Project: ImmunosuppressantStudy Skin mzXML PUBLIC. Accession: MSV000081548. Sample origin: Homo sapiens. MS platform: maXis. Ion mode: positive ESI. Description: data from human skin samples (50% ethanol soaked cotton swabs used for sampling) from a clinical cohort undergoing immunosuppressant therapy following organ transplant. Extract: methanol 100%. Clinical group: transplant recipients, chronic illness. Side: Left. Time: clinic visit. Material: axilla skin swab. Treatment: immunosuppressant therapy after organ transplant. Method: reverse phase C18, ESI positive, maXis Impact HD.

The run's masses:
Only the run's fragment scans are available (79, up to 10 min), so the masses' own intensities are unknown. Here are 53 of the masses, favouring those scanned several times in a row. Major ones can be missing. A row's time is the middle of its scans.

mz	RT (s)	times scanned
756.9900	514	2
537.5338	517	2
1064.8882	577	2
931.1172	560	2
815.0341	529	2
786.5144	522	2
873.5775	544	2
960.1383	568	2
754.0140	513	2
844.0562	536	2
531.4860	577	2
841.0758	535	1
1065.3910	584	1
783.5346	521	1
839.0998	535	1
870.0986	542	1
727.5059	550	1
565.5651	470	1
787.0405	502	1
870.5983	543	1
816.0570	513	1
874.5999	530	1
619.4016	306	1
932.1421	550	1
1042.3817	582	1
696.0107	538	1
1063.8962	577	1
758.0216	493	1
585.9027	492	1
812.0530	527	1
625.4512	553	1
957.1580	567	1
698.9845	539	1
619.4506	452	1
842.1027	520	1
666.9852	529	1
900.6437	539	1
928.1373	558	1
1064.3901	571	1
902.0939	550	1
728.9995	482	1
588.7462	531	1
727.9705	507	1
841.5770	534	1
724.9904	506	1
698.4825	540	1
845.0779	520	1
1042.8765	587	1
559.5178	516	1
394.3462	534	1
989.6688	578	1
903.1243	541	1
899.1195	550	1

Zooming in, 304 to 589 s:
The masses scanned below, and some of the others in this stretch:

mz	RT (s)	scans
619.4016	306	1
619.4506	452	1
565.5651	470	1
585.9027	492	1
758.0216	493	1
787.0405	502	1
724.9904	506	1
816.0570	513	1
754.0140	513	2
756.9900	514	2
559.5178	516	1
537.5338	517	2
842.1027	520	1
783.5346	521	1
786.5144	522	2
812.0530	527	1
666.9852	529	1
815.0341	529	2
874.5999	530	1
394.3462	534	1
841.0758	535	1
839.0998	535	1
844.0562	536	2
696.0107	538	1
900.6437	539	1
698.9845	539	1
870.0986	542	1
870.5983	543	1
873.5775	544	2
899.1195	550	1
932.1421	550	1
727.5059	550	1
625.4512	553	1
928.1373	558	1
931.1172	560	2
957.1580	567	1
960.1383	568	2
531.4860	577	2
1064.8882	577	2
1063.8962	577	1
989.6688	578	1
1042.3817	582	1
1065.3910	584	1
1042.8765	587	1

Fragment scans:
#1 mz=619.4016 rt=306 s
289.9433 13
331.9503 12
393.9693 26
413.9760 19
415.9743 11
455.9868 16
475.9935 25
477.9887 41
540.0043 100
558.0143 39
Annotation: Ion formula probably C30H60NaO11+. Some main peaks are unassigned, so the spectrum may be mixed.

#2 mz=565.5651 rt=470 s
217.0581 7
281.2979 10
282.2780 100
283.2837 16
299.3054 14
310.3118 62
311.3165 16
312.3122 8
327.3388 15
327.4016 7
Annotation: [M+H]+ of C36H72N2O2; probably N-[2-(hexadecanoylamino)ethyl]octadecanamide, CCCCCCCCCCCCCCCCCC(=O)NCCNC(=O)CCCCCCCCCCCCCCC or a near isomer. (p = 0.72).
Peak formulas, by exact mass:
282.2780 C18H36NO+
299.3054 C18H39N2O+
310.3118 C20H40NO+
327.3388 C20H43N2O+

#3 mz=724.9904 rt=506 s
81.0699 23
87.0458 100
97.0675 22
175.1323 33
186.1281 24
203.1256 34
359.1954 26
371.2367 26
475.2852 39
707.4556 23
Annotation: Small ions: 81.0699 C6H9+.

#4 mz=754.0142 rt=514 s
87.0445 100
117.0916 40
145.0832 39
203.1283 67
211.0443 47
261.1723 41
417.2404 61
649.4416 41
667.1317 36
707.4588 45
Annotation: Small ions: 117.0916 C6H13O2+, 87.0445 C4H7O2+.

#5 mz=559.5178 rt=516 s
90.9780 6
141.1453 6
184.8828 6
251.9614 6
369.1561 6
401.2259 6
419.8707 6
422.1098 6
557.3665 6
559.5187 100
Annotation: Composition C34H68N2NaO2+; not identified further. Another ion of the same compound would help confirm this.

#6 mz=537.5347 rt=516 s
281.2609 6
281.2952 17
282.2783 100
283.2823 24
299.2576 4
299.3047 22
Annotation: Ion formula probably C34H69N2O2+. A better scan would help confirm this. (p = 0.71).
Possible structures for C34H68N2O2 [M+H]+ (probability):
N-[2-(hexadecanoylamino)ethyl]hexadecanamide, CCCCCCCCCCCCCCCC(=O)NCCNC(=O)CCCCCCCCCCCCCCC (25%)
2-hexyl-N-[2-(2-hexyldecanoylamino)ethyl]decanamide, CCCCCCCCC(CCCCCC)C(=O)NCCNC(=O)C(CCCCCC)CCCCCCCC (3%)
something else (72%)
Peak formulas, by exact mass:
281.2952 C18H37N2+
282.2783 C18H36NO+
299.3047 C18H39N2O+

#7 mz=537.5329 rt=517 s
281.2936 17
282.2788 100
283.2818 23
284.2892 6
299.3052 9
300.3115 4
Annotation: Ion formula probably C34H69N2O2+. A better scan would help confirm this. (p = 0.69).
Possible structures for C34H68N2O2 [M+H]+ (probability):
N-[2-(hexadecanoylamino)ethyl]hexadecanamide, CCCCCCCCCCCCCCCC(=O)NCCNC(=O)CCCCCCCCCCCCCCC (25%)
2-hexyl-N-[2-(2-hexyldecanoylamino)ethyl]decanamide, CCCCCCCCC(CCCCCC)C(=O)NCCNC(=O)C(CCCCCC)CCCCCCCC (3%)
something else (72%)
Peak formulas, by exact mass:
281.2936 C18H37N2+
282.2788 C18H36NO+
299.3052 C18H39N2O+

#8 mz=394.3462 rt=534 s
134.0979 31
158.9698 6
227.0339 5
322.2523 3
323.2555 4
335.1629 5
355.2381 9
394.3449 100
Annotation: Composition C28H44N+; not identified further. A better scan would help confirm this.

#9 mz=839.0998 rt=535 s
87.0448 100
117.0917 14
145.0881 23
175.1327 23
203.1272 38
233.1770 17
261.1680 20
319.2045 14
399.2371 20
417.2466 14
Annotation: Small ions: 117.0917 C6H13O2+, 87.0448 C4H7O2+.

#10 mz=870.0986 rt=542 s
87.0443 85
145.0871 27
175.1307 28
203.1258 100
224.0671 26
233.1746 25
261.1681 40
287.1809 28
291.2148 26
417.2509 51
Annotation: Small ions: 87.0443 C4H7O2+.

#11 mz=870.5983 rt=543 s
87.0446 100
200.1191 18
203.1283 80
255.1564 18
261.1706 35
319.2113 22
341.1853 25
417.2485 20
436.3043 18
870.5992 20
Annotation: Small ions: 87.0446 C4H7O2+.

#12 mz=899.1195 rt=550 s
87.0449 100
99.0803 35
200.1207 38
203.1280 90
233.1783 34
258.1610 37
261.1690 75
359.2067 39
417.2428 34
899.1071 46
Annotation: Small ions: 87.0449 C4H7O2+.

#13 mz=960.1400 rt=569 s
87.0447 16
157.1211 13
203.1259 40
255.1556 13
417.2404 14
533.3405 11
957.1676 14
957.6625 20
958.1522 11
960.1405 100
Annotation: Small ions: 87.0447 C4H7O2+.

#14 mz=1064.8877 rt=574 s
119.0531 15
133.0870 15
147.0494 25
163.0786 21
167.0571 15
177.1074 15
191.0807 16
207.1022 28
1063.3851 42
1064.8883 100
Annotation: Small ions: 133.0870 C6H13O3+. Commonly read as 133.0870 (polyethylene glycol unit), though other structures fit.

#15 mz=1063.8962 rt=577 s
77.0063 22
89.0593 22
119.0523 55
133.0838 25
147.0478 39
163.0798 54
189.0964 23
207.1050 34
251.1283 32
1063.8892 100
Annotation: Small ions: 89.0593 C4H9O2+. Commonly read as 89.0593 (polyethylene glycol unit), though other structures fit.

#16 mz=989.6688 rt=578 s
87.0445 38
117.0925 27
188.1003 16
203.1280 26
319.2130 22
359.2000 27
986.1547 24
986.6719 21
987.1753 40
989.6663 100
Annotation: Small ions: 87.0445 C4H7O2+.

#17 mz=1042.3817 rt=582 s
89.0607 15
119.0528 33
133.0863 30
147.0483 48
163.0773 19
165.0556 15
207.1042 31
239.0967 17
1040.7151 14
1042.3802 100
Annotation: Small ions: 133.0863 C6H13O3+, 89.0607 C4H9O2+. Commonly read as 133.0863 (polyethylene glycol unit), 89.0607 (polyethylene glycol unit), though other structures fit.

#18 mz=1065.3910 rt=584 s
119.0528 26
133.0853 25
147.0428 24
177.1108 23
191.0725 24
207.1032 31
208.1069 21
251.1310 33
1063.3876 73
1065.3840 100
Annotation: No confident match or formula.

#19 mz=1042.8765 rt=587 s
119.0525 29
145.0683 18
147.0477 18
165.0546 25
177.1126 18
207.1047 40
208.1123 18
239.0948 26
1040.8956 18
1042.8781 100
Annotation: Ion formula probably C57H120NO14+. A better scan would help confirm this.

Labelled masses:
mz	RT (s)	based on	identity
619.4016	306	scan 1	tentatively C30H60NaO11+ (the spectrum may be mixed)
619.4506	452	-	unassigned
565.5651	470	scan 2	likely N-[2-(hexadecanoylamino)ethyl]octadecanamide or an isomer, C36H72N2O2 [M+H]+, usually a lab contaminant
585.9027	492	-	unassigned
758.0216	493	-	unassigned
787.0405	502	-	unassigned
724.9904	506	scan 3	unassigned
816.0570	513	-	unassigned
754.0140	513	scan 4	unassigned
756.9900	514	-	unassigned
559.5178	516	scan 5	probably C34H68N2NaO2+
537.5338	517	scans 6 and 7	tentatively C34H69N2O2+
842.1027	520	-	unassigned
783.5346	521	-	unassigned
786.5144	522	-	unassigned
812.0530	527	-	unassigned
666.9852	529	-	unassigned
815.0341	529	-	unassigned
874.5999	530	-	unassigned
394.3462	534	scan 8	probably C28H44N+
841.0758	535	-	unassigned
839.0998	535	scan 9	unassigned
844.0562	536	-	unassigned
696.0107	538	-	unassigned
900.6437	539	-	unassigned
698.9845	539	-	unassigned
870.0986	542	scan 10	unassigned
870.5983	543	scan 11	unassigned
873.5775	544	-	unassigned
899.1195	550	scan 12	unassigned
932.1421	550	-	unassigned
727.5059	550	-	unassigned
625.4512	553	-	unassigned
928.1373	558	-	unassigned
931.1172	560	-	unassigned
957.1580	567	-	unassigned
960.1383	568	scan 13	unassigned
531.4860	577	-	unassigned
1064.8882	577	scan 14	unassigned
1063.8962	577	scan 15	unassigned
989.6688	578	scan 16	unassigned
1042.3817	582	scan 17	unassigned
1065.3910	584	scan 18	unassigned
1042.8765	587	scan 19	tentatively C57H120NO14+